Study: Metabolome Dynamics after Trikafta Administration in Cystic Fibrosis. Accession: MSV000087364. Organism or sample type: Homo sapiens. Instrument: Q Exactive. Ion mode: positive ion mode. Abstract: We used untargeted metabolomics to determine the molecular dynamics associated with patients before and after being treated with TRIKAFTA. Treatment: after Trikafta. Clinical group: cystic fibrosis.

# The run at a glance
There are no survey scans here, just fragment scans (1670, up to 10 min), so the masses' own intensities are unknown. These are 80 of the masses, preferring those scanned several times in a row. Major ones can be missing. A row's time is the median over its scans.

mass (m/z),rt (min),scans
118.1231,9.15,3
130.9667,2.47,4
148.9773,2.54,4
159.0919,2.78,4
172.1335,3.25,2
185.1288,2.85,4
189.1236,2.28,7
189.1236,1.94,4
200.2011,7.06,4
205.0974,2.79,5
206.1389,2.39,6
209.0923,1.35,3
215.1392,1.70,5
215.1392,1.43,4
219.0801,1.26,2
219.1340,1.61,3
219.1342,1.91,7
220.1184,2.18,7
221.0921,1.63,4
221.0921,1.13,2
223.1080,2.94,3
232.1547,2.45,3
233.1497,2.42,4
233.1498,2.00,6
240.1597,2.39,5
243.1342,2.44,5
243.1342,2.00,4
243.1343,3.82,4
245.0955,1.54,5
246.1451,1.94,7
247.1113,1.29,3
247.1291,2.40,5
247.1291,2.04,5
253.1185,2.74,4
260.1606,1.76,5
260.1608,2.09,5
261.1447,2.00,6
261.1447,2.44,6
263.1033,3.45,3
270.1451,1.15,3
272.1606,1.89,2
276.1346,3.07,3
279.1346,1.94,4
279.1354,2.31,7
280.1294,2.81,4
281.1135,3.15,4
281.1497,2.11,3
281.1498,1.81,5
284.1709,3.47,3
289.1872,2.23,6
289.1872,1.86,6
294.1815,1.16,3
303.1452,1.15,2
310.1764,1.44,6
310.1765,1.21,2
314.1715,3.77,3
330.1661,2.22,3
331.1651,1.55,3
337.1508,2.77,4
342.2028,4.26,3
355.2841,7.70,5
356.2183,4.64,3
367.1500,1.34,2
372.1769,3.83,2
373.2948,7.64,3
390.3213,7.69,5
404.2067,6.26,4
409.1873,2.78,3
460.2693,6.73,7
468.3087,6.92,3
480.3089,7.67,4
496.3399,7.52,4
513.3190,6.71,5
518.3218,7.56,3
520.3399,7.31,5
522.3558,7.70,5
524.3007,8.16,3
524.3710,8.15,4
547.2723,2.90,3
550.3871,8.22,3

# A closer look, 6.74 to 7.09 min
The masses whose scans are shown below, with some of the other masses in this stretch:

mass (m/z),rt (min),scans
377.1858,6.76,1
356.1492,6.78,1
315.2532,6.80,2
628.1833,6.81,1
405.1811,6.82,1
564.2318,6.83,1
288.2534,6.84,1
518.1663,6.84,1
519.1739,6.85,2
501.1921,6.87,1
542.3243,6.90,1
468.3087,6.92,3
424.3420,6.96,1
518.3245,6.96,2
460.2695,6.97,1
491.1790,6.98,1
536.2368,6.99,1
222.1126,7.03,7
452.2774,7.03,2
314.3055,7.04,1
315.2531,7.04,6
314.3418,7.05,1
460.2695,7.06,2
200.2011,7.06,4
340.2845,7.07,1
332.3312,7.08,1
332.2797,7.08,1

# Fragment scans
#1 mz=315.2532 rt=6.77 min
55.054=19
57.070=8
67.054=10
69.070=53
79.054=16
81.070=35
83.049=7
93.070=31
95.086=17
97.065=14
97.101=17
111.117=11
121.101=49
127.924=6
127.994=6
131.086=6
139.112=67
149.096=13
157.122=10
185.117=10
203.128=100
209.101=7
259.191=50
Dibutyl sebacate, C18H34O4, [M+H]+, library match (level 2). SMILES CCCCOC(=O)CCCCCCCCC(=O)OCCCC.
Assigned peaks: m/z 55.054 C4H7+ | m/z 57.070 C4H9+ | m/z 67.054 C5H7+ | m/z 69.070 C5H9+ | m/z 79.054 C6H7+ | m/z 81.070 C6H9+ | m/z 83.049 C5H7O+ | m/z 93.070 C7H9+ | m/z 95.086 C7H11+ | m/z 97.065 C6H9O+ | m/z 97.101 C7H13+ | m/z 111.117 C8H15+ | m/z 121.101 C9H13+ | m/z 131.086 C10H11+ | m/z 139.112 C9H15O+ (C9H20O3 lost) | m/z 149.096 C10H13O+ | m/z 157.122 C9H17O2+ (C9H18O2 lost) | m/z 185.117 C10H17O3+ (C8H18O lost) | m/z 203.128 C10H19O4+ (C8H16 lost) | m/z 259.191 C14H27O4+ (C4H8 lost)

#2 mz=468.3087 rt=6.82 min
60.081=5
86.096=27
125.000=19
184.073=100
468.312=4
LPC 14:0, C22H46NO7P, [M+H]+ (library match). The spectrum gives chain length, not branching or attachment site. Class: lysophosphatidylcholine.
Assigned peaks: m/z 60.081 C3H10N+ | m/z 86.096 C5H12N+ | m/z 125.000 C2H6O4P+ | m/z 184.073 C5H15NO4P+ | m/z 468.312 precursor

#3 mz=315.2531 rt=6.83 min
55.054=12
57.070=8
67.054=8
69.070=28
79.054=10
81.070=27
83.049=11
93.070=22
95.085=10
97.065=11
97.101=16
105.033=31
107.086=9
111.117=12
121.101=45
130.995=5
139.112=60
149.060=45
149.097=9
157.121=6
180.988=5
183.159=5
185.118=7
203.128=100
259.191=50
Level 2: Dibutyl sebacate | C18H34O4 | [M+H]+ | CCCCOC(=O)CCCCCCCCC(=O)OCCCC.
Assigned peaks: m/z 55.054 C4H7+ | m/z 57.070 C4H9+ | m/z 67.054 C5H7+ | m/z 69.070 C5H9+ | m/z 79.054 C6H7+ | m/z 81.070 C6H9+ | m/z 83.049 C5H7O+ | m/z 93.070 C7H9+ | m/z 95.085 C7H11+ | m/z 97.065 C6H9O+ | m/z 97.101 C7H13+ | m/z 107.086 C8H11+ | m/z 111.117 C8H15+ | m/z 121.101 C9H13+ | m/z 139.112 C9H15O+ (C9H20O3 lost) | m/z 149.097 C10H13O+ | m/z 185.118 C10H17O3+ (C8H18O lost) | m/z 203.128 C10H19O4+ (C8H16 lost) | m/z 259.191 C14H27O4+ (C4H8 lost)

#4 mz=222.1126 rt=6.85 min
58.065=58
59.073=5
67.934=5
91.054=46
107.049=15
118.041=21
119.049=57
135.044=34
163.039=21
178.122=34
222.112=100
Composition C12H16NO3+; not identified further.
Assigned peaks: m/z 58.065 C3H8N+ (C9H8O3 lost) | m/z 91.054 C7H7+ (C5H9NO3 lost) | m/z 107.049 C7H7O+ (C5H9NO2 lost) | m/z 118.041 C8H6O+• | m/z 119.049 C8H7O+ (C4H9NO2 lost) | m/z 135.044 C8H7O2+ (C4H9NO lost) | m/z 163.039 C9H7O3+ (C3H9N lost) | m/z 178.122 C11H16NO+ (CO2 lost) | m/z 222.112 precursor

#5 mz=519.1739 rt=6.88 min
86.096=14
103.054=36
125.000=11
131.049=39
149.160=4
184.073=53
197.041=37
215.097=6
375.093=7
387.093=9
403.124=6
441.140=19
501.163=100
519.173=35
[M+H]+ of C26H25F3N2O6. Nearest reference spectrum Tezacaftor metabolite M1, CC1(C)c2cc3cc(NC(=O)C4(c5ccc6c(c5)OC(F)(F)O6)CC4)c(F)cc3n2CC(CO)OC1O; the fit is partial, so an isomer is as likely.
Assigned peaks: m/z 86.096 C5H12N+ | m/z 103.054 C8H7+ | m/z 131.049 C9H7O+ | m/z 215.097 C13H12FN2+ | m/z 403.124 C24H17F2N2O2+ | m/z 441.140 C24H20F3N2O3+ (C2H6O3 lost) | m/z 501.163 C26H24F3N2O5+ (H2O lost) | m/z 519.173 precursor

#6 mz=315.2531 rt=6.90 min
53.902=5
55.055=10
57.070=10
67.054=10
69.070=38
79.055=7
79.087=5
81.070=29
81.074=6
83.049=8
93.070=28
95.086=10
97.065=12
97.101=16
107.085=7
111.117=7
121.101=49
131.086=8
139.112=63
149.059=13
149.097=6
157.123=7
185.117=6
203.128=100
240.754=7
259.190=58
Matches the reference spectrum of Dibutyl sebacate. Formula C18H34O4, ion [M+H]+, structure CCCCOC(=O)CCCCCCCCC(=O)OCCCC. Belongs to Lipids and lipid-like molecules > Fatty Acyls.
Assigned peaks: m/z 55.055 C4H7+ | m/z 57.070 C4H9+ | m/z 67.054 C5H7+ | m/z 69.070 C5H9+ | m/z 79.055 C6H7+ | m/z 81.070 C6H9+ | m/z 83.049 C5H7O+ | m/z 93.070 C7H9+ | m/z 95.086 C7H11+ | m/z 97.065 C6H9O+ | m/z 97.101 C7H13+ | m/z 107.085 C8H11+ | m/z 111.117 C8H15+ | m/z 121.101 C9H13+ | m/z 131.086 C10H11+ | m/z 139.112 C9H15O+ (C9H20O3 lost) | m/z 157.123 C9H17O2+ (C9H18O2 lost) | m/z 185.117 C10H17O3+ (C8H18O lost) | m/z 203.128 C10H19O4+ (C8H16 lost) | m/z 259.190 C14H27O4+ (C4H8 lost)

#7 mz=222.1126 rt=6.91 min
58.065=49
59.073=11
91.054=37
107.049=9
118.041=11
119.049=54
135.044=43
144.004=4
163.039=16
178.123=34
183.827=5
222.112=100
Composition C12H16NO3+; not identified further.
Assigned peaks: m/z 58.065 C3H8N+ (C9H8O3 lost) | m/z 91.054 C7H7+ (C5H9NO3 lost) | m/z 107.049 C7H7O+ (C5H9NO2 lost) | m/z 118.041 C8H6O+• | m/z 119.049 C8H7O+ (C4H9NO2 lost) | m/z 135.044 C8H7O2+ (C4H9NO lost) | m/z 163.039 C9H7O3+ (C3H9N lost) | m/z 178.123 C11H16NO+ (CO2 lost) | m/z 222.112 precursor

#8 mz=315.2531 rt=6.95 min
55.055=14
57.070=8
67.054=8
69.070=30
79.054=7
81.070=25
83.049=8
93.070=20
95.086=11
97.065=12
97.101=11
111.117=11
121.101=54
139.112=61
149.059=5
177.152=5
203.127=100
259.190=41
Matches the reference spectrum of Dibutyl sebacate. Formula C18H34O4, ion [M+H]+, structure CCCCOC(=O)CCCCCCCCC(=O)OCCCC. (Fatty Acyls).
Assigned peaks: m/z 55.055 C4H7+ | m/z 57.070 C4H9+ | m/z 67.054 C5H7+ | m/z 69.070 C5H9+ | m/z 79.054 C6H7+ | m/z 81.070 C6H9+ | m/z 83.049 C5H7O+ | m/z 93.070 C7H9+ | m/z 95.086 C7H11+ | m/z 97.065 C6H9O+ | m/z 97.101 C7H13+ | m/z 111.117 C8H15+ | m/z 121.101 C9H13+ | m/z 139.112 C9H15O+ (C9H20O3 lost) | m/z 203.127 C10H19O4+ (C8H16 lost) | m/z 259.190 C14H27O4+ (C4H8 lost)

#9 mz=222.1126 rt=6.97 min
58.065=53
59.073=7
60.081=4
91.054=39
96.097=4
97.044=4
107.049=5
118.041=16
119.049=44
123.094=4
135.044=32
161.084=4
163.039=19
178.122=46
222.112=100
Composition C12H16NO3+; not identified further.
Assigned peaks: m/z 58.065 C3H8N+ (C9H8O3 lost) | m/z 60.081 C3H10N+ (C9H6O3 lost) | m/z 91.054 C7H7+ (C5H9NO3 lost) | m/z 107.049 C7H7O+ (C5H9NO2 lost) | m/z 118.041 C8H6O+• | m/z 119.049 C8H7O+ (C4H9NO2 lost) | m/z 135.044 C8H7O2+ (C4H9NO lost) | m/z 163.039 C9H7O3+ (C3H9N lost) | m/z 178.122 C11H16NO+ (CO2 lost) | m/z 222.112 precursor

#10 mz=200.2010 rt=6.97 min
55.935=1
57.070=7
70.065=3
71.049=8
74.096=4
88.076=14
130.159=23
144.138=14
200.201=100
Likely formula C12H25NO ([M+H]+, ion C12H26NO+).
Assigned peaks: m/z 57.070 C4H9+ (C8H17NO lost) | m/z 70.065 C4H8N+ (C8H18O lost) | m/z 71.049 C4H7O+ (C8H19N lost) | m/z 74.096 C4H12N+ (C8H14O lost) | m/z 88.076 C4H10NO+ (C8H16 lost) | m/z 130.159 C8H20N+ (C4H6O lost) | m/z 144.138 C8H18NO+ (C4H8 lost) | m/z 200.201 precursor
Ranked candidates for C12H25NO [M+H]+: N,N-dibutylbutanamide, CCCCN(CCCC)C(=O)CCC (0.47) | not listed (0.53)

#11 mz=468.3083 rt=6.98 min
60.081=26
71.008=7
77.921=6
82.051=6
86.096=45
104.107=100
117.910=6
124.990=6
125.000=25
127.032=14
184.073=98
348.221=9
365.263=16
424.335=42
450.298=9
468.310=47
Lipid: LPC 14:0 (C22H46NO7P, [M+H]+).
Assigned peaks: m/z 60.081 C3H10N+ | m/z 86.096 C5H12N+ | m/z 104.107 C5H14NO+ | m/z 125.000 C2H6O4P+ | m/z 184.073 C5H15NO4P+ | m/z 450.298 C22H45NO6P+ (H2O lost) | m/z 468.310 precursor

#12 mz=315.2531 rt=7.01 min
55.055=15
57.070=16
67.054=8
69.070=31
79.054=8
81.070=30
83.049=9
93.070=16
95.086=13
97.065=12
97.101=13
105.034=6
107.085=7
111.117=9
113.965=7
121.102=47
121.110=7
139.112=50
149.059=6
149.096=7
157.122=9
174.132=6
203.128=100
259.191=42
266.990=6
Putatively Dibutyl sebacate (C18H34O4, [M+H]+): CCCCOC(=O)CCCCCCCCC(=O)OCCCC.
Assigned peaks: m/z 55.055 C4H7+ | m/z 57.070 C4H9+ | m/z 67.054 C5H7+ | m/z 69.070 C5H9+ | m/z 79.054 C6H7+ | m/z 81.070 C6H9+ | m/z 83.049 C5H7O+ | m/z 93.070 C7H9+ | m/z 95.086 C7H11+ | m/z 97.065 C6H9O+ | m/z 97.101 C7H13+ | m/z 107.085 C8H11+ | m/z 111.117 C8H15+ | m/z 121.102 C9H13+ | m/z 139.112 C9H15O+ (C9H20O3 lost) | m/z 149.096 C10H13O+ | m/z 157.122 C9H17O2+ (C9H18O2 lost) | m/z 203.128 C10H19O4+ (C8H16 lost) | m/z 259.191 C14H27O4+ (C4H8 lost)

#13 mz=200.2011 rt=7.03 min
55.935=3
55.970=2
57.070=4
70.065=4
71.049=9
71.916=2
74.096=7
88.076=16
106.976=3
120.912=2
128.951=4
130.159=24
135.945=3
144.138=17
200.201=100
Likely formula C12H25NO ([M+H]+, ion C12H26NO+).
Assigned peaks: m/z 57.070 C4H9+ (C8H17NO lost) | m/z 70.065 C4H8N+ (C8H18O lost) | m/z 71.049 C4H7O+ (C8H19N lost) | m/z 74.096 C4H12N+ (C8H14O lost) | m/z 88.076 C4H10NO+ (C8H16 lost) | m/z 130.159 C8H20N+ (C4H6O lost) | m/z 144.138 C8H18NO+ (C4H8 lost) | m/z 200.201 precursor
Ranked candidates for C12H25NO [M+H]+: N,N-dibutylbutanamide, CCCCN(CCCC)C(=O)CCC (0.47) | not listed (0.53)

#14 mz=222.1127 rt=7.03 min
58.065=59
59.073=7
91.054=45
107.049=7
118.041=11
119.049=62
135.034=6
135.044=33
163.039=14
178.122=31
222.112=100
Composition C12H16NO3+; not identified further.
Assigned peaks: m/z 58.065 C3H8N+ (C9H8O3 lost) | m/z 91.054 C7H7+ (C5H9NO3 lost) | m/z 107.049 C7H7O+ (C5H9NO2 lost) | m/z 118.041 C8H6O+• | m/z 119.049 C8H7O+ (C4H9NO2 lost) | m/z 135.044 C8H7O2+ (C4H9NO lost) | m/z 163.039 C9H7O3+ (C3H9N lost) | m/z 178.122 C11H16NO+ (CO2 lost) | m/z 222.112 precursor

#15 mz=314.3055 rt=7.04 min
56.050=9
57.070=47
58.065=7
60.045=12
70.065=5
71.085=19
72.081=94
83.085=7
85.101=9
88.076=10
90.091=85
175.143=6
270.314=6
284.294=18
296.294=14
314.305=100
Composition C19H40NO2+; not identified further.
Assigned peaks: m/z 56.050 C3H6N+ | m/z 57.070 C4H9+ | m/z 58.065 C3H8N+ | m/z 60.045 C2H6NO+ | m/z 70.065 C4H8N+ | m/z 71.085 C5H11+ | m/z 72.081 C4H10N+ | m/z 83.085 C6H11+ | m/z 85.101 C6H13+ | m/z 88.076 C4H10NO+ | m/z 90.091 C4H12NO+ | m/z 296.294 C19H38NO+ (H2O lost) | m/z 314.305 precursor

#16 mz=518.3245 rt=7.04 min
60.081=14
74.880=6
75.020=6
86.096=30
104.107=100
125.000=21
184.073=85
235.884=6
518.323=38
[M+H]+ of LPC 18:3, C26H48NO7P (rule-based lipid annotation). Double-bond position and branching are not determined.
Assigned peaks: m/z 60.081 C3H10N+ | m/z 86.096 C5H12N+ | m/z 104.107 C5H14NO+ | m/z 125.000 C2H6O4P+ | m/z 184.073 C5H15NO4P+ | m/z 518.323 precursor

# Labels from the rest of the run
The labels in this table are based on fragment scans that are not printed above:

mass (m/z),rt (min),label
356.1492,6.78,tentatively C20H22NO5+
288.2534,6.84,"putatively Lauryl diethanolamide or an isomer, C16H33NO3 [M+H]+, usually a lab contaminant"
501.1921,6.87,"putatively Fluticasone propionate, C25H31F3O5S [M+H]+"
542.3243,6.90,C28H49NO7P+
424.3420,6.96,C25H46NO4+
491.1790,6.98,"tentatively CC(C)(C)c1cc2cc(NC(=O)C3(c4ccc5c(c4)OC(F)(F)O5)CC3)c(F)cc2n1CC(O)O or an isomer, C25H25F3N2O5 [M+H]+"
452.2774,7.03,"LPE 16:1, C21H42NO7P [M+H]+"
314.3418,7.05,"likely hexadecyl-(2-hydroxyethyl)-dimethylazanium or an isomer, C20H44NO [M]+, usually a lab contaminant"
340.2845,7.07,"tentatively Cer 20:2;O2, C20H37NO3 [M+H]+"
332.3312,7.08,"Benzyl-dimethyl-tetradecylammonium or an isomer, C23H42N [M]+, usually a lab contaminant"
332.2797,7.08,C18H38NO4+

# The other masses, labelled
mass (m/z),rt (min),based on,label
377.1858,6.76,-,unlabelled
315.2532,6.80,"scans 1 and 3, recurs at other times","putatively Dibutyl sebacate, C18H34O4 [M+H]+, usually a lab contaminant (perhaps background, or a peak's tail)"
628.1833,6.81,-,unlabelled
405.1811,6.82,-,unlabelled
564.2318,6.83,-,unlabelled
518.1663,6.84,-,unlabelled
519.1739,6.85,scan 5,"tentatively Tezacaftor metabolite M1 or an isomer, C26H25F3N2O6 [M+H]+"
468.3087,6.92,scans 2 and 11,"putatively LPC 14:0, C22H46NO7P [M+H]+"
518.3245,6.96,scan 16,"LPC 18:3, C26H48NO7P [M+H]+"
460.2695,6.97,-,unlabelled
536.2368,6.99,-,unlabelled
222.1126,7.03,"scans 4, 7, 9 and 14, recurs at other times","C12H16NO3+ (perhaps background, or a peak's tail)"
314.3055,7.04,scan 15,C19H40NO2+
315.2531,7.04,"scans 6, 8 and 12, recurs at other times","putatively Dibutyl sebacate, C18H34O4 [M+H]+, usually a lab contaminant (perhaps background, or a peak's tail)"
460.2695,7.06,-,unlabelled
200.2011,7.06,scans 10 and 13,probably C12H25NO [M+H]+